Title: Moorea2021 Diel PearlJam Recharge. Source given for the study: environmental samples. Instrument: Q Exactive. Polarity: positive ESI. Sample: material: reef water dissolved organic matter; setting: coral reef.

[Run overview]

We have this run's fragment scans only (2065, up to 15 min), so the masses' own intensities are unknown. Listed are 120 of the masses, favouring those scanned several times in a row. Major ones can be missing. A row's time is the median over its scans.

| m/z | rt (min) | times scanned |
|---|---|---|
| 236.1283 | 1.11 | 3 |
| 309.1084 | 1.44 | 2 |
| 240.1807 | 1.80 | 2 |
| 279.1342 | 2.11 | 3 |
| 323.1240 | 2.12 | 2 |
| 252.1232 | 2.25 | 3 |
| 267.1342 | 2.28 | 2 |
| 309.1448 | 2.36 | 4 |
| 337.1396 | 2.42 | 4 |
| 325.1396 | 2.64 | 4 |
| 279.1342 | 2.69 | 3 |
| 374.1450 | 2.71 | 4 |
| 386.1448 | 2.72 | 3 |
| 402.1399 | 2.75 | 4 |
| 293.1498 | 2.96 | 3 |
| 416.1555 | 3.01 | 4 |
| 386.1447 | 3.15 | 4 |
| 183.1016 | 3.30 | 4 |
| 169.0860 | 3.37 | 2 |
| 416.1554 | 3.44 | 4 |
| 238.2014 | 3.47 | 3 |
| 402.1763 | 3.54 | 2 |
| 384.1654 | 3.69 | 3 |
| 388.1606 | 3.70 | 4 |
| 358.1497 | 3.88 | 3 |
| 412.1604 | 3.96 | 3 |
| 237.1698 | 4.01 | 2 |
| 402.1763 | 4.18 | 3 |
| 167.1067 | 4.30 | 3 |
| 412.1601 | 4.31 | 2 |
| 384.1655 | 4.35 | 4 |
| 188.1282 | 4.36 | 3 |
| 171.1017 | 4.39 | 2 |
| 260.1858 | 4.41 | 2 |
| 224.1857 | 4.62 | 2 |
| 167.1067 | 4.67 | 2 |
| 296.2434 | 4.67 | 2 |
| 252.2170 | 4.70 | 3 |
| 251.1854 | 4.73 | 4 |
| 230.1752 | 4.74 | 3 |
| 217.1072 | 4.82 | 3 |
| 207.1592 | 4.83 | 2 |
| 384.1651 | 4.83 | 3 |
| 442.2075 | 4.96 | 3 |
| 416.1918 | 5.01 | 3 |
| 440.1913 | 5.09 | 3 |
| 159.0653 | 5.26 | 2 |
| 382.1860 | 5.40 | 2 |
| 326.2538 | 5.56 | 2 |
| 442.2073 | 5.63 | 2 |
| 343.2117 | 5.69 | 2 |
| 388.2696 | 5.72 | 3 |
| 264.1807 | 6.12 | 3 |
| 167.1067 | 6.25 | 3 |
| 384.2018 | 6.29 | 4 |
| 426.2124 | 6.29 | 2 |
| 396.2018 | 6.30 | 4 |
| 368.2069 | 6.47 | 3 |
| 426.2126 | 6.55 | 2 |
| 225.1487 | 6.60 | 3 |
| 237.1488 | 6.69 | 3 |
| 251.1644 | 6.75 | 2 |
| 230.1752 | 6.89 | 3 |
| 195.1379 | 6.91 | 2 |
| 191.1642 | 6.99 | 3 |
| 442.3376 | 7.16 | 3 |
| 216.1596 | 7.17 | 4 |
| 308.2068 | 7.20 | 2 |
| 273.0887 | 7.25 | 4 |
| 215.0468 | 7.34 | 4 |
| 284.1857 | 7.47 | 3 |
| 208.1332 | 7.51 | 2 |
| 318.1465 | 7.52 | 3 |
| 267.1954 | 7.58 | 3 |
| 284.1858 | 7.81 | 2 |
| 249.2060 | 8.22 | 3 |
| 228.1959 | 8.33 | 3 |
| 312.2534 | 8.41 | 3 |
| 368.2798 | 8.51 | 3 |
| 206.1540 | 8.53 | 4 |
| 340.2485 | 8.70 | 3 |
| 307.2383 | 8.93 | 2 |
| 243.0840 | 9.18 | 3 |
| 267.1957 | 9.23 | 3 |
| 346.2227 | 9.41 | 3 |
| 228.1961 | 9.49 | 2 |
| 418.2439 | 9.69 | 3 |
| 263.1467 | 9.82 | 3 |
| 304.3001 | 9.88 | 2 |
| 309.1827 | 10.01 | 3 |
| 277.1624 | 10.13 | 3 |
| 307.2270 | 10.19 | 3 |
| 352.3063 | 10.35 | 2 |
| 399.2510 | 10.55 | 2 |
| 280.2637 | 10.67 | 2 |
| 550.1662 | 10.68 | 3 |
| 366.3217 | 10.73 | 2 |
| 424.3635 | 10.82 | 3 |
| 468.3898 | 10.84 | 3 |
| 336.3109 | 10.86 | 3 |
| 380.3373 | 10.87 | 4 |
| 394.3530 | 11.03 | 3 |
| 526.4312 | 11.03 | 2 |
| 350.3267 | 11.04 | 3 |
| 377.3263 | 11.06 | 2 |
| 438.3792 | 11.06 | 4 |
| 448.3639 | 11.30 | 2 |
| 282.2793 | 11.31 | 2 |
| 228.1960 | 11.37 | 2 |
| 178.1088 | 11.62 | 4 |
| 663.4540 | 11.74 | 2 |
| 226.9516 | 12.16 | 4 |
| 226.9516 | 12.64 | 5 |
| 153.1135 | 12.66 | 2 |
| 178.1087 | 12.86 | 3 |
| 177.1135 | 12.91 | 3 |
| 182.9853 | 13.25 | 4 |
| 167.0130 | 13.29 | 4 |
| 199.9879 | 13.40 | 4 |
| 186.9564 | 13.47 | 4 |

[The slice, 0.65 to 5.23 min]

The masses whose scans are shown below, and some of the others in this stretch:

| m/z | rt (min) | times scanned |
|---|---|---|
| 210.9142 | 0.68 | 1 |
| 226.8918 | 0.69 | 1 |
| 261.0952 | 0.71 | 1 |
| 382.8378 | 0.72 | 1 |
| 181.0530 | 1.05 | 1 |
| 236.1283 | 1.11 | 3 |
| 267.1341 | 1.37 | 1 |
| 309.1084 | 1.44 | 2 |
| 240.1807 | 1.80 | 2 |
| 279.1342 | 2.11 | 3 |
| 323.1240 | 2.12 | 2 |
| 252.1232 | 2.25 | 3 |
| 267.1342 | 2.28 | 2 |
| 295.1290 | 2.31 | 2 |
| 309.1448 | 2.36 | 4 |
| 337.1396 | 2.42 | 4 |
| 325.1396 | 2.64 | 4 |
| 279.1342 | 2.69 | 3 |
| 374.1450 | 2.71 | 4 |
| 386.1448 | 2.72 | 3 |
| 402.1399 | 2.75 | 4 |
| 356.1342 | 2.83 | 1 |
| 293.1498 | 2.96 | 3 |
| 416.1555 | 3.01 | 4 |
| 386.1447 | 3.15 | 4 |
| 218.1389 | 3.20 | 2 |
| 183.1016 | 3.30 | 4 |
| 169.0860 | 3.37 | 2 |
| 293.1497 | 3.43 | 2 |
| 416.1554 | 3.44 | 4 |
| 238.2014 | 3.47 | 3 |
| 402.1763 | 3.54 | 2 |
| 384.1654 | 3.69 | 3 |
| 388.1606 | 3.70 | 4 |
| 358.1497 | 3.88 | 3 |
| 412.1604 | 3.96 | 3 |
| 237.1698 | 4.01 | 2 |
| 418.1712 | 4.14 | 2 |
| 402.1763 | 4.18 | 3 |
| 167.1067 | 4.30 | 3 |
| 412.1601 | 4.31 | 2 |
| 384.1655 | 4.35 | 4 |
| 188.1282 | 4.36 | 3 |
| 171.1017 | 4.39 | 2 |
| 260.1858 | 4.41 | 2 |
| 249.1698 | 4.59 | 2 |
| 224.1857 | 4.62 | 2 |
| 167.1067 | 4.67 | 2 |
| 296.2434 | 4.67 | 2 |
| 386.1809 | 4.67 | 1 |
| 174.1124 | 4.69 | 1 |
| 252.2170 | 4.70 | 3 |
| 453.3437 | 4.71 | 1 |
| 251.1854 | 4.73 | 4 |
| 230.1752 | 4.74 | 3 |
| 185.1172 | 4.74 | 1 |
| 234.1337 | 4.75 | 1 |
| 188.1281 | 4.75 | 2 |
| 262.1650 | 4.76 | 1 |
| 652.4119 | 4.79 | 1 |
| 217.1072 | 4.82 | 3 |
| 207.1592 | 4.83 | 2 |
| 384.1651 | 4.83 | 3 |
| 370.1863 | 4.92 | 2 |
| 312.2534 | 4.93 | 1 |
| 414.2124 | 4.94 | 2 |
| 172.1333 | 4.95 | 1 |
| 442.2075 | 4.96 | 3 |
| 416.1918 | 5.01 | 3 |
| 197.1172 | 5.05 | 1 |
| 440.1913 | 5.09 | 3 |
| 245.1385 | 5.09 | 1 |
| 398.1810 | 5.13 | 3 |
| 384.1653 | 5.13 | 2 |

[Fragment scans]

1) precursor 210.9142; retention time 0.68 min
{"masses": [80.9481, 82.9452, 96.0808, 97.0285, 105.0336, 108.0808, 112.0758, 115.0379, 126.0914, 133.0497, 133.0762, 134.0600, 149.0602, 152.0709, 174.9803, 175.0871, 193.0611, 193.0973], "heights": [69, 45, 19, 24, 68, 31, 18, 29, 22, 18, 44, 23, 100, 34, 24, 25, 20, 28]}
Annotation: Likely inorganic or metal-containing ion. A better scan would help confirm this. (p = 0.77)

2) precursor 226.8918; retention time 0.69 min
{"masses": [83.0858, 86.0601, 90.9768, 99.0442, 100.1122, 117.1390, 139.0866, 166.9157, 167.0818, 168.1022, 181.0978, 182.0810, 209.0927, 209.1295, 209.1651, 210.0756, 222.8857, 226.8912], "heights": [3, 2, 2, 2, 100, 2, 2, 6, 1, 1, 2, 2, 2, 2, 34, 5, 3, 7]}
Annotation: Likely inorganic or metal-containing ion. A better scan would help confirm this. (p = 0.76)

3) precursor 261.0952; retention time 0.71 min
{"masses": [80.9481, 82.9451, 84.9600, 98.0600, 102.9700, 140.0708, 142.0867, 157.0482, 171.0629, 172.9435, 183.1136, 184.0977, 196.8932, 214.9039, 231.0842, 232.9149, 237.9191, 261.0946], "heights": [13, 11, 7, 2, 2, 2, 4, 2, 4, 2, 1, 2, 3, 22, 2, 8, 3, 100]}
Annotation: By mass alone: 142.0867 C7H12NO2+, 140.0708 C7H10NO2+, 98.0600 C5H8NO+. No confident formula. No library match.

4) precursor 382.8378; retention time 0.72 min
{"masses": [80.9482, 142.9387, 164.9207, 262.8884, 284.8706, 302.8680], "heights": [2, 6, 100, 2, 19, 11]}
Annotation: Likely inorganic or metal-containing ion. (p = 0.80)

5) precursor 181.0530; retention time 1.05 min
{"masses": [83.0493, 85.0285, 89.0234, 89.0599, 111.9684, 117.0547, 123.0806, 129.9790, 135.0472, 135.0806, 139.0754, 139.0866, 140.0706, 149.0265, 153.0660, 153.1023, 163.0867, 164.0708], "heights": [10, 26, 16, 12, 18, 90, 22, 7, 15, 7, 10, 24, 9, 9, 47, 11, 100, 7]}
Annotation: Likely formula C6H12O4S ([M+H]+, ion C6H13O4S+).

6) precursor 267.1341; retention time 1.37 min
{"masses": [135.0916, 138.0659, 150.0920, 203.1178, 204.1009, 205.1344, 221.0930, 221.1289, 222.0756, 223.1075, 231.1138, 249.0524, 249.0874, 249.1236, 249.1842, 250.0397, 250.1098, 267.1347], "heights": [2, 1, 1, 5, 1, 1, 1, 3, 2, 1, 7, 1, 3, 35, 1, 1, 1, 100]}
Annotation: Likely formula C13H18N2O4 ([M+H]+, ion C13H19N2O4+). (p = 0.72).
Peak formulas, by exact mass: 267.1347 C13H19N2O4+ precursor; 249.1236 C13H17N2O3+ (H2O lost); 231.1138 C13H15N2O2+ (2 H2O lost); 222.0756 C11H12NO4+ (C2H7N lost); 221.1289 C12H17N2O2+ (CH2O2 lost); 203.1178 C12H15N2O+ (CH2O2 + H2O lost); 135.0916 C8H11N2+ (C5H8O4 lost)

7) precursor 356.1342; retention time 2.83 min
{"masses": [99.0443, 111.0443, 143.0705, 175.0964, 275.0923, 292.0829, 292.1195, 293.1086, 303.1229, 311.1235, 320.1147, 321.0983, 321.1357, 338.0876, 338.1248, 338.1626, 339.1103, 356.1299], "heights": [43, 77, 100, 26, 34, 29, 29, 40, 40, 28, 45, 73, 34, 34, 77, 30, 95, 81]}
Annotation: Precursor loses H2O to 338.1248, H2O + NH3 to 321.0983. By mass alone: 143.0705 C7H11O3+, 111.0443 C6H7O2+, 99.0443 C5H7O2+. No confident formula. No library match.

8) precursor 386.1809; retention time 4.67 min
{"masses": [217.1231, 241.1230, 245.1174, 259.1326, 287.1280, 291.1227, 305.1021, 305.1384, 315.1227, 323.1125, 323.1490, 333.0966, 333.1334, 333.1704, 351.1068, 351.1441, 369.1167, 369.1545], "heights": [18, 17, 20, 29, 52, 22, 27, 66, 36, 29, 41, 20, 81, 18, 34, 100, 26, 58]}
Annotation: Likely formula C18H24O8 ([M+NH4]+, ion C18H28NO8+). (p = 0.97).
Peak formulas, by exact mass: 369.1545 C18H25O8+ (NH3 lost); 351.1441 C18H23O7+ (H2O + NH3 lost); 333.1334 C18H21O6+ (2 H2O + NH3 lost); 323.1490 C17H23O6+ (CH5NO2 lost); 323.1125 C16H19O7+; 315.1227 C18H19O5+; 305.1384 C17H21O5+; 305.1021 C16H17O6+; 291.1227 C16H19O5+; 287.1280 C17H19O4+; 259.1326 C16H19O3+; 245.1174 C15H17O3+; 241.1230 C16H17O2+; 217.1231 C14H17O2+ (C4H11NO6 lost)

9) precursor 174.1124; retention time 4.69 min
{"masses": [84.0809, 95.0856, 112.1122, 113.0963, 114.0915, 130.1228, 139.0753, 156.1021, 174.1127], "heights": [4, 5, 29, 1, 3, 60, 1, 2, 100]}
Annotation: Ion formula C8H16NO3+; adduct and structure open. Possibly formed in the source. (p = 1.00).
Peak formulas, by exact mass: 174.1127 C8H16NO3+ precursor; 130.1228 C7H16NO+ (CO2 lost); 114.0915 C6H12NO+ (C2H4O2 lost); 112.1122 C7H14N+ (CH2O3 lost); 95.0856 C7H11+ (CH5NO3 lost); 84.0809 C5H10N+ (C3H6O3 lost)

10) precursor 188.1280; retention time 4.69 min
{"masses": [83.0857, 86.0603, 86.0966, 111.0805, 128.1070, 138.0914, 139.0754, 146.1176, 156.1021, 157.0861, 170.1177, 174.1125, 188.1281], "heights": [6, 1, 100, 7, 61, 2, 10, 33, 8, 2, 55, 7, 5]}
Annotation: Likely formula C9H17NO3 ([M+H]+, ion C9H18NO3+). (p = 0.76).
Peak formulas, by exact mass: 188.1281 C9H18NO3+ precursor; 174.1125 C8H16NO3+ (CH2 lost); 170.1177 C9H16NO2+ (H2O lost); 156.1021 C8H14NO2+ (CH4O lost); 146.1176 C7H16NO2+ (C2H2O lost); 139.0754 C8H11O2+; 128.1070 C7H14NO+ (C2H4O2 lost); 111.0805 C7H11O+ (C2H7NO2 lost); 86.0966 C5H12N+ (C4H6O3 lost); 83.0857 C6H11+ (C3H7NO3 lost)

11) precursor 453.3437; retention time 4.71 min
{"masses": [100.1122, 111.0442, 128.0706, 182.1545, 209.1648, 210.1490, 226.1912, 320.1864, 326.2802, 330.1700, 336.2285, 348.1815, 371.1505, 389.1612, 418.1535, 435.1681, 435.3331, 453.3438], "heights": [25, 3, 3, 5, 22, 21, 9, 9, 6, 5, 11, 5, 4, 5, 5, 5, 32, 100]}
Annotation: Ion formula C24H45N4O4+; adduct and structure open. (p = 1.00). Class: Lactams.
Peak formulas, by exact mass: 453.3438 C24H45N4O4+ precursor; 435.3331 C24H43N4O3+ (H2O lost); 336.2285 C18H30N3O3+ (C6H15NO lost); 326.2802 C18H36N3O2+ (C6H9NO2 lost); 226.1912 C12H24N3O+; 210.1490 C12H20NO2+; 209.1648 C12H21N2O+; 182.1545 C11H20NO+; 128.0706 C6H10NO2+; 111.0442 C6H7O2+; 100.1122 C6H14N+

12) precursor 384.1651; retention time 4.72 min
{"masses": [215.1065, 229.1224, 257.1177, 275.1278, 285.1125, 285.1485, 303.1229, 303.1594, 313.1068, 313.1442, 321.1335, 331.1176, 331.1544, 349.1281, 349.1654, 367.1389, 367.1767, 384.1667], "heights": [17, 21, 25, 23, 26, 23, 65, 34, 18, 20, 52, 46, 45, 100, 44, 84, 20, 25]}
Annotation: Likely formula C18H22O8 ([M+NH4]+, ion C18H26NO8+). (p = 0.96).
Peak formulas, by exact mass: 384.1667 C18H26NO8+ precursor; 367.1389 C18H23O8+ (NH3 lost); 349.1281 C18H21O7+ (H2O + NH3 lost); 331.1176 C18H19O6+ (2 H2O + NH3 lost); 321.1335 C17H21O6+ (CH5NO2 lost); 313.1068 C18H17O5+; 303.1229 C17H19O5+; 285.1125 C17H17O4+; 275.1278 C16H19O4+ (C2H7NO4 lost); 257.1177 C16H17O3+; 229.1224 C15H17O2+ (C3H9NO6 lost); 215.1065 C14H15O2+ (C4H11NO6 lost)

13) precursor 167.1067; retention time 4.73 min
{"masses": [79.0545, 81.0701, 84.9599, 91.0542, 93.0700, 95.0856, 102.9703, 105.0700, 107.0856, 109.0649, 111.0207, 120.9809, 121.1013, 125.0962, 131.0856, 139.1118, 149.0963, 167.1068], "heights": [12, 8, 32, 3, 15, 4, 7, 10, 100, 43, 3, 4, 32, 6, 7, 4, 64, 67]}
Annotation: Ion formula C10H15O2+; adduct and structure open. Possibly formed in the source. (p = 1.00).
Peak formulas, by exact mass: 167.1068 C10H15O2+ precursor; 149.0963 C10H13O+ (H2O lost); 139.1118 C9H15O+ (CO lost); 131.0856 C10H11+ (2 H2O lost); 125.0962 C8H13O+ (C2H2O lost); 121.1013 C9H13+ (CH2O2 lost); 109.0649 C7H9O+ (C3H6O lost); 107.0856 C8H11+ (C2H4O2 lost); 105.0700 C8H9+ (C2H6O2 lost); 93.0700 C7H9+ (C3H6O2 lost); 81.0701 C6H9+ (C4H6O2 lost); 79.0545 C6H7+ (C4H8O2 lost)

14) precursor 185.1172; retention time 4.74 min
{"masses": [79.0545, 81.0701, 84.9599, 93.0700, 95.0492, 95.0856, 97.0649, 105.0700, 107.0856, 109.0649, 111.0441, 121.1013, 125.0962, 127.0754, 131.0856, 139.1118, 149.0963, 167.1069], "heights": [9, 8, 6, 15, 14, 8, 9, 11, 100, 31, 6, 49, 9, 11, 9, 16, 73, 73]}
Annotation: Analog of Loliolide (CC1(C)CC(O)CC2(C)OC(=O)C=C12); mass difference -12.0000, -C. So [M+H]+ of C10H16O3. The link is tentative.
Peak formulas, by exact mass: 167.1069 C10H15O2+ (H2O lost); 149.0963 C10H13O+ (2 H2O lost); 139.1118 C9H15O+ (CH2O2 lost); 131.0856 C10H11+ (3 H2O lost); 125.0962 C8H13O+ (C2H4O2 lost); 121.1013 C9H13+ (CH2O2 + H2O lost); 111.0441 C6H7O2+ (C4H10O lost); 109.0649 C7H9O+ (C3H8O2 lost); 107.0856 C8H11+ (C2H6O3 lost); 105.0700 C8H9+; 97.0649 C6H9O+ (C4H8O2 lost); 95.0856 C7H11+ (C3H6O3 lost); 95.0492 C6H7O+ (C4H10O2 lost); 93.0700 C7H9+ (C3H8O3 lost); 81.0701 C6H9+ (C4H8O3 lost); 79.0545 C6H7+ (C4H10O3 lost)

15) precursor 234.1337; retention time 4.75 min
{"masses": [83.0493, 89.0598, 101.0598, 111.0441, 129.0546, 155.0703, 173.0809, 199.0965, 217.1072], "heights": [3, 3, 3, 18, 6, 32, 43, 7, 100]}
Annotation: Ion formula C10H20NO5+; adduct and structure open. (p = 1.00).
Peak formulas, by exact mass: 217.1072 C10H17O5+ (NH3 lost); 199.0965 C10H15O4+ (H2O + NH3 lost); 173.0809 C8H13O4+ (C2H7NO lost); 155.0703 C8H11O3+; 129.0546 C6H9O3+ (C4H11NO2 lost); 111.0441 C6H7O2+

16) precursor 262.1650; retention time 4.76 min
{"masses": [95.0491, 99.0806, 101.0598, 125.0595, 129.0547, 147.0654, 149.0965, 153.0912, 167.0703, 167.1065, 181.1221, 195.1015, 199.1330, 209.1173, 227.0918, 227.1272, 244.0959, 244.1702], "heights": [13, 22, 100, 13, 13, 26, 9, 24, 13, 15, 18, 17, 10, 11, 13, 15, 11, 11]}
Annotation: Likely formula C12H20O5 ([M+NH4]+, ion C12H24NO5+). (p = 0.91).
Peak formulas, by exact mass: 227.1272 C12H19O4+ (H2O + NH3 lost); 209.1173 C12H17O3+ (2 H2O + NH3 lost); 199.1330 C11H19O3+ (CH5NO2 lost); 195.1015 C11H15O3+; 181.1221 C11H17O2+; 167.1065 C10H15O2+; 167.0703 C9H11O3+; 153.0912 C9H13O2+; 149.0965 C10H13O+; 147.0654 C6H11O4+ (C6H13NO lost); 129.0547 C6H9O3+ (C6H15NO2 lost); 125.0595 C7H9O2+; 101.0598 C5H9O2+ (C7H15NO3 lost); 99.0806 C6H11O+ (C6H13NO4 lost); 95.0491 C6H7O+

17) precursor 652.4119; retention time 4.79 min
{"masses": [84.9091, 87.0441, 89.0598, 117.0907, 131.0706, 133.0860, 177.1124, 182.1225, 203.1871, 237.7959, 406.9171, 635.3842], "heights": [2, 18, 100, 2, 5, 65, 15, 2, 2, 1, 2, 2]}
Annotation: Level 3: C28H58O15 | [M+NH4]+ | HO-PEG14-OH or isomer | OCCOCCOCCOCCOCCOCCOCCOCCOCCOCCOCCOCCOCCOCCO.
Peak formulas, by exact mass: 177.1124 C8H17O4+; 133.0860 C6H13O3+; 131.0706 C6H11O3+; 117.0907 C6H13O2+; 89.0598 C4H9O2+; 87.0441 C4H7O2+

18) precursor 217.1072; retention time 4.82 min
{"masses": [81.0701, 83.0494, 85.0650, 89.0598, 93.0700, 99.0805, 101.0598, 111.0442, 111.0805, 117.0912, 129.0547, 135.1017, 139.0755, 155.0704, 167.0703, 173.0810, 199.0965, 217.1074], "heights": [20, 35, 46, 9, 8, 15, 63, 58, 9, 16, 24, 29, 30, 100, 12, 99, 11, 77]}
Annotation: Ion formula C10H17O5+; adduct and structure open. (p = 0.99).
Peak formulas, by exact mass: 217.1074 C10H17O5+ precursor; 199.0965 C10H15O4+ (H2O lost); 173.0810 C8H13O4+ (C2H4O lost); 167.0703 C9H11O3+; 155.0704 C8H11O3+ (C2H6O2 lost); 139.0755 C8H11O2+ (C2H6O3 lost); 135.1017 C6H15O3+ (C4H2O2 lost); 129.0547 C6H9O3+ (C4H8O2 lost); 117.0912 C6H13O2+ (C4H4O3 lost); 111.0805 C7H11O+ (C3H6O4 lost); 111.0442 C6H7O2+ (C4H10O3 lost); 101.0598 C5H9O2+ (C5H8O3 lost); 99.0805 C6H11O+ (C4H6O4 lost); 93.0700 C7H9+ (C3H8O5 lost); 89.0598 C4H9O2+ (C6H8O3 lost); 85.0650 C5H9O+ (C5H8O4 lost); 83.0494 C5H7O+ (C5H10O4 lost); 81.0701 C6H9+ (C4H8O5 lost)

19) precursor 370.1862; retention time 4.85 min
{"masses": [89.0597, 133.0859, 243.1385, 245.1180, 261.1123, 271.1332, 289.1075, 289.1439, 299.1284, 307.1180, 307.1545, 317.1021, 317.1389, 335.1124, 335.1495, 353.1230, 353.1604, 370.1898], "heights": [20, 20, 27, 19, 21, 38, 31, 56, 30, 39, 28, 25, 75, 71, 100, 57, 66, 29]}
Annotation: Likely formula C18H24O7 ([M+NH4]+, ion C18H28NO7+). (p = 0.98).
Peak formulas, by exact mass: 370.1898 C18H28NO7+ precursor; 353.1604 C18H25O7+ (NH3 lost); 335.1495 C18H23O6+ (H2O + NH3 lost); 317.1389 C18H21O5+ (2 H2O + NH3 lost); 307.1545 C17H23O5+ (CH5NO2 lost); 307.1180 C16H19O6+; 299.1284 C18H19O4+; 289.1439 C17H21O4+; 289.1075 C16H17O5+; 271.1332 C17H19O3+; 261.1123 C15H17O4+; 245.1180 C15H17O3+; 243.1385 C16H19O2+; 133.0859 C6H13O3+; 89.0597 C4H9O2+

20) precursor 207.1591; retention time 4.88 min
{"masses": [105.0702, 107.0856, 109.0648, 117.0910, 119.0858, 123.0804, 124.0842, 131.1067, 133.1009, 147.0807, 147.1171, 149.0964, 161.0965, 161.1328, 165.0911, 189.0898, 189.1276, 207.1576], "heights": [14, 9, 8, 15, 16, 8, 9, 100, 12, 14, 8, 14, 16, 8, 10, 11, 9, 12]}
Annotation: Likely formula C10H22O4 ([M+H]+, ion C10H23O4+). (p = 0.98). Class: Organooxygen compounds.
Peak formulas, by exact mass: 207.1576 C10H23O4+ precursor; 131.1067 C7H15O2+ (C3H8O2 lost); 123.0804 C8H11O+; 119.0858 C9H11+; 117.0910 C6H13O2+ (C4H10O2 lost); 109.0648 C7H9O+; 107.0856 C8H11+; 105.0702 C8H9+

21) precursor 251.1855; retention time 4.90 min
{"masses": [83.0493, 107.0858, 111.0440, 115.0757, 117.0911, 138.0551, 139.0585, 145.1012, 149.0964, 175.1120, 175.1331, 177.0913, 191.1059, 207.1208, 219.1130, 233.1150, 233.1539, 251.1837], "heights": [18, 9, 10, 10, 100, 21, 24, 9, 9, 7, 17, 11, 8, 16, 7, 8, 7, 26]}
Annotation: Likely formula C12H26O5 ([M+H]+, ion C12H27O5+). (p = 0.94).
Peak formulas, by exact mass: 251.1837 C12H27O5+ precursor; 175.1331 C9H19O3+ (C3H8O2 lost); 149.0964 C10H13O+; 117.0911 C6H13O2+ (C6H14O3 lost); 115.0757 C6H11O2+; 111.0440 C6H7O2+; 107.0858 C8H11+; 83.0493 C5H7O+
Ranked candidates for C12H26O5 [M+H]+: 0.16 Tetrapropylene glycol, CC(O)COC(C)COC(C)COC(C)CO; 0.07 3-[3-[3-(3-hydroxypropoxy)propoxy]propoxy]propan-1-ol, OCCCOCCCOCCCOCCCO; 0.06 CC(O)COC(C)COCC(C)OCC(C)O; 0.04 CC(O)COCC(C)OC(C)COCC(C)O; 0.67 other

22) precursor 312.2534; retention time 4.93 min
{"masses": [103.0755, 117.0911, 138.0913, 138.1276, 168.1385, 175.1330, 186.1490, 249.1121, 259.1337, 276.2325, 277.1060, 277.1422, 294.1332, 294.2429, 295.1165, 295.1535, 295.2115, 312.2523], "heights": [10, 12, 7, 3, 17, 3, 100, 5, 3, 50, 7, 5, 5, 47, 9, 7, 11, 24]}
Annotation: Likely formula C18H33NO3 ([M+H]+, ion C18H34NO3+). (p = 0.84).
Peak formulas, by exact mass: 312.2523 C18H34NO3+ precursor; 294.2429 C18H32NO2+ (H2O lost); 276.2325 C18H30NO+ (2 H2O lost); 186.1490 C10H20NO2+ (C8H14O lost); 168.1385 C10H18NO+ (C8H16O2 lost); 138.0913 C8H12NO+ (C10H22O2 lost); 117.0911 C6H13O2+ (C12H21NO lost); 103.0755 C5H11O2+

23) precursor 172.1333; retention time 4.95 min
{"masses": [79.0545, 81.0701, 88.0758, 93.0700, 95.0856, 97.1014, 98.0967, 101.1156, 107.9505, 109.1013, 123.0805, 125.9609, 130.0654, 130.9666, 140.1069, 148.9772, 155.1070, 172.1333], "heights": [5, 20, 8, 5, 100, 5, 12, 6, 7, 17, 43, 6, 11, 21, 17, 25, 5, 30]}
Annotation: Ion formula C9H18NO2+; adduct and structure open. (p = 0.97).
Peak formulas, by exact mass: 172.1333 C9H18NO2+ precursor; 155.1070 C9H15O2+ (NH3 lost); 140.1069 C8H14NO+ (CH4O lost); 123.0805 C8H11O+; 109.1013 C8H13+ (CH5NO2 lost); 98.0967 C6H12N+ (C3H6O2 lost); 97.1014 C7H13+ (C2H5NO2 lost); 95.0856 C7H11+ (C2H7NO2 lost); 93.0700 C7H9+; 88.0758 C4H10NO+ (C5H8O lost); 81.0701 C6H9+ (C3H9NO2 lost); 79.0545 C6H7+

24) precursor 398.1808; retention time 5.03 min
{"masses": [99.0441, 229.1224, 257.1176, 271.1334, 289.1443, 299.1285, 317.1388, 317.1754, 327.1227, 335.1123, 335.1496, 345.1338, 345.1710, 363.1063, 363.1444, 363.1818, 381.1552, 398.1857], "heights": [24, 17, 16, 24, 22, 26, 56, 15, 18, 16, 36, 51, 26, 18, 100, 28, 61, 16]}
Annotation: Likely formula C19H24O8 ([M+NH4]+, ion C19H28NO8+). (p = 0.98).
Peak formulas, by exact mass: 398.1857 C19H28NO8+ precursor; 381.1552 C19H25O8+ (NH3 lost); 363.1444 C19H23O7+ (H2O + NH3 lost); 345.1338 C19H21O6+ (2 H2O + NH3 lost); 335.1496 C18H23O6+ (CH5NO2 lost); 335.1123 C17H19O7+; 327.1227 C19H19O5+; 317.1388 C18H21O5+; 299.1285 C18H19O4+; 289.1443 C17H21O4+ (C2H7NO4 lost); 271.1334 C17H19O3+; 257.1176 C16H17O3+; 229.1224 C15H17O2+ (C4H11NO6 lost); 99.0441 C5H7O2+

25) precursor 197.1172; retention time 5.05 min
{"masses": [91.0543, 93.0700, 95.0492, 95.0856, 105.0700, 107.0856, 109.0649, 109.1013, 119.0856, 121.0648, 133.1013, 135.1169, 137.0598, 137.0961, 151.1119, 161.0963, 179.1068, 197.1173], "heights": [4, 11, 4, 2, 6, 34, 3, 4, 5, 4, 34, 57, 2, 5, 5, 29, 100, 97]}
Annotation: Level 2: Loliolide | C11H16O3 | [M+H]+ | CC1(C)CC(O)CC2(C)OC(=O)C=C12. Belongs to Organoheterocyclic compounds > Benzofurans.
Peak formulas, by exact mass: 197.1173 C11H17O3+ precursor; 179.1068 C11H15O2+ (H2O lost); 161.0963 C11H13O+ (2 H2O lost); 151.1119 C10H15O+ (CH2O2 lost); 137.0961 C9H13O+ (C2H4O2 lost); 137.0598 C8H9O2+ (C3H8O lost); 135.1169 C10H15+ (CH2O3 lost); 133.1013 C10H13+ (CH2O2 + H2O lost); 121.0648 C8H9O+ (C3H8O2 lost); 119.0856 C9H11+ (C2H6O3 lost); 109.1013 C8H13+ (C3H4O3 lost); 109.0649 C7H9O+ (C4H8O2 lost); 107.0856 C8H11+ (C3H6O3 lost); 105.0700 C8H9+ (C3H8O3 lost); 95.0856 C7H11+ (C4H6O3 lost); 95.0492 C6H7O+ (C5H10O2 lost); 93.0700 C7H9+ (C4H8O3 lost); 91.0543 C7H7+ (C4H10O3 lost)

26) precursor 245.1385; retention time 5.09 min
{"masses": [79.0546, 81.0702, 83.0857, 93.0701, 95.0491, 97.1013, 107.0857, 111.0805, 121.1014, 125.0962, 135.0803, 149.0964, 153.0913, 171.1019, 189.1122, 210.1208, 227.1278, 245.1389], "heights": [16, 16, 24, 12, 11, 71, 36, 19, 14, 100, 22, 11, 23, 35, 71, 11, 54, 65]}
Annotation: Ion formula C12H21O5+; adduct and structure open. (p = 0.99).
Peak formulas, by exact mass: 245.1389 C12H21O5+ precursor; 227.1278 C12H19O4+ (H2O lost); 189.1122 C9H17O4+ (C3H4O lost); 171.1019 C9H15O3+ (C3H6O2 lost); 153.0913 C9H13O2+ (C3H8O3 lost); 149.0964 C10H13O+; 135.0803 C9H11O+; 125.0962 C8H13O+ (C4H8O4 lost); 121.1014 C9H13+ (C3H8O5 lost); 111.0805 C7H11O+ (C5H10O4 lost); 107.0857 C8H11+ (C4H10O5 lost); 97.1013 C7H13+ (C5H8O5 lost); 95.0491 C6H7O+ (C6H14O4 lost); 93.0701 C7H9+ (C5H12O5 lost); 83.0857 C6H11+ (C6H10O5 lost); 81.0702 C6H9+ (C6H12O5 lost); 79.0546 C6H7+ (C6H14O5 lost)

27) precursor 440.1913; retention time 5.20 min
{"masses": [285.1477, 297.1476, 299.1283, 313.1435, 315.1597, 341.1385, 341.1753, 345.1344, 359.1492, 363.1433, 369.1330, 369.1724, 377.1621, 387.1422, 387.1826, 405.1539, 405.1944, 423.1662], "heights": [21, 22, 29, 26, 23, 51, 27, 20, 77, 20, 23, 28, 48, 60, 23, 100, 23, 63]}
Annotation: Likely formula C21H26O9 ([M+NH4]+, ion C21H30NO9+). (p = 0.96).
Peak formulas, by exact mass: 423.1662 C21H27O9+ (NH3 lost); 405.1539 C21H25O8+ (H2O + NH3 lost); 369.1330 C21H21O6+; 363.1433 C19H23O7+ (C2H7NO2 lost); 359.1492 C20H23O6+; 345.1344 C19H21O6+; 341.1385 C20H21O5+; 315.1597 C19H23O4+ (C2H7NO5 lost); 313.1435 C19H21O4+; 299.1283 C18H19O4+

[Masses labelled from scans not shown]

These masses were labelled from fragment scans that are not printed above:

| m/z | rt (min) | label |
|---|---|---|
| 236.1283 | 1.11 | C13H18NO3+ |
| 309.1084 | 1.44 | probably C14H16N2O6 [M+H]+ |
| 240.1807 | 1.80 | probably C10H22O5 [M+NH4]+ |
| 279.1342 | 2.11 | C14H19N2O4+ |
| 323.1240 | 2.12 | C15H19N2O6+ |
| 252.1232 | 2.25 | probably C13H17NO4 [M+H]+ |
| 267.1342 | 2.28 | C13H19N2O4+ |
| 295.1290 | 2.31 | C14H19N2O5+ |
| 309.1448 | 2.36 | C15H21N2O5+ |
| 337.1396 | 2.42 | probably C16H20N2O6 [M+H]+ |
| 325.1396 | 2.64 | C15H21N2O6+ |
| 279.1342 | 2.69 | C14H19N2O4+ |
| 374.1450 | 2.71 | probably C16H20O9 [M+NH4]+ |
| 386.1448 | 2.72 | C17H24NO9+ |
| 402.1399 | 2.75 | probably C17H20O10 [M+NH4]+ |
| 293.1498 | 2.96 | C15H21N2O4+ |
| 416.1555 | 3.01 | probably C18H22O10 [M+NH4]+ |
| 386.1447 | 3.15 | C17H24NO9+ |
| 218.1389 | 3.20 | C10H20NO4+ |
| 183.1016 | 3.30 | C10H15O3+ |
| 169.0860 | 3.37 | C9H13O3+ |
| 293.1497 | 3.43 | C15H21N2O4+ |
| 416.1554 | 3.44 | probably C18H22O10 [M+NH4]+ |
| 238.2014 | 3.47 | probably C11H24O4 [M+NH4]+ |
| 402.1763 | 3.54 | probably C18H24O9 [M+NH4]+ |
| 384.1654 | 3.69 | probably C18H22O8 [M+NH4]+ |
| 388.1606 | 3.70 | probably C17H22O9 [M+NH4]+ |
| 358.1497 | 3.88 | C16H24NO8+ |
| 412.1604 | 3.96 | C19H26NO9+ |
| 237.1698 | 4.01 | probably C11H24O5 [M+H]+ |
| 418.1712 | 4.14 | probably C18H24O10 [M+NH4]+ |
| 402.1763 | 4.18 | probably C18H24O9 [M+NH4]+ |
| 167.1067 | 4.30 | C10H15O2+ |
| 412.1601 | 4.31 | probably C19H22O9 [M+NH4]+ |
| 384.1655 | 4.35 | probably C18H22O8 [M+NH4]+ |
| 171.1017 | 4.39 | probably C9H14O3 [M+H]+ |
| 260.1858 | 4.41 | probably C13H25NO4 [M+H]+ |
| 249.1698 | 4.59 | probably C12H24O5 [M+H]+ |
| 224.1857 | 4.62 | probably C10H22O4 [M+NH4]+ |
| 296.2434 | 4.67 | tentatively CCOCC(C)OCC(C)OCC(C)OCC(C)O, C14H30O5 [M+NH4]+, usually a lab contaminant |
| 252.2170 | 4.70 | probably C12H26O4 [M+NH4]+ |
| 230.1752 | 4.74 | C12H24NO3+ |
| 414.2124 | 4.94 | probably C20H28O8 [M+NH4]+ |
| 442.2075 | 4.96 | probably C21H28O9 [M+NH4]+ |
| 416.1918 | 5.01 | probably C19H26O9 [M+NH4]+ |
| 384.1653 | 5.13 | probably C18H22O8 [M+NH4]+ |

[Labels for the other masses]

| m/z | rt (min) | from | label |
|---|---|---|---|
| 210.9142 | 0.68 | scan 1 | probably an inorganic or metal-containing ion |
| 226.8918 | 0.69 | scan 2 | probably an inorganic or metal-containing ion |
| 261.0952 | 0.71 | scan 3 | unknown |
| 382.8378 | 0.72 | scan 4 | probably an inorganic or metal-containing ion |
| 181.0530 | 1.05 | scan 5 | probably C6H12O4S [M+H]+ |
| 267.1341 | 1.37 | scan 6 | probably C13H18N2O4 [M+H]+ |
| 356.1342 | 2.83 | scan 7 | unknown |
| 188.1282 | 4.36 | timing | probably [M+NH4]+ of the molecule that gives 171.1017 (C9H14O3) |
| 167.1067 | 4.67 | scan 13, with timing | probably [M+H-H2O]+ of the molecule that gives 185.1172 (C10H16O3) |
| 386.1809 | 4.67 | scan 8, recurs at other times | probably C18H24O8 [M+NH4]+ (perhaps background, or a peak's tail) |
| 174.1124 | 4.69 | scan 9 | C8H16NO3+ |
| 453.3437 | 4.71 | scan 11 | C24H45N4O4+ |
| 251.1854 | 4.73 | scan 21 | probably C12H26O5 [M+H]+ |
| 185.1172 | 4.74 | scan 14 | probably C10H16O3 [M+H]+ |
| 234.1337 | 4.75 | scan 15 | C10H20NO5+ |
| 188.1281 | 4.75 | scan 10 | probably C9H17NO3 [M+H]+ |
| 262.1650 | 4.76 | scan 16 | probably C12H20O5 [M+NH4]+ |
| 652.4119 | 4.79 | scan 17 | tentatively HO-PEG14-OH or an isomer, C28H58O15 [M+NH4]+, usually a lab contaminant |
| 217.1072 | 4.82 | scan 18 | C10H17O5+ |
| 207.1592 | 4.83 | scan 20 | probably C10H22O4 [M+H]+ |
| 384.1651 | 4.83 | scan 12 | probably C18H22O8 [M+NH4]+ |
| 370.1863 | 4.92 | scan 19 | probably C18H24O7 [M+NH4]+ |
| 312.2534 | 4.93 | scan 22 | probably C18H33NO3 [M+H]+ |
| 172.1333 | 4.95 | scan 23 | C9H18NO2+ |
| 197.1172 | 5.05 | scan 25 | putatively Loliolide, C11H16O3 [M+H]+ |
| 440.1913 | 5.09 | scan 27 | probably C21H26O9 [M+NH4]+ |
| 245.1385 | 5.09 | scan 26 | C12H21O5+ |
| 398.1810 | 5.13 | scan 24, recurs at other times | probably C19H24O8 [M+NH4]+ (perhaps background, or a peak's tail) |

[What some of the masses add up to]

- At 4.39 min, 2 masses probably come from one molecule, C9H14O3: 171.1017 [M+H]+ and 188.1282 [M+NH4]+.
- At 4.74 min, 2 masses probably come from one molecule, C10H16O3: 185.1172 [M+H]+ and 167.1067 [M+H-H2O]+.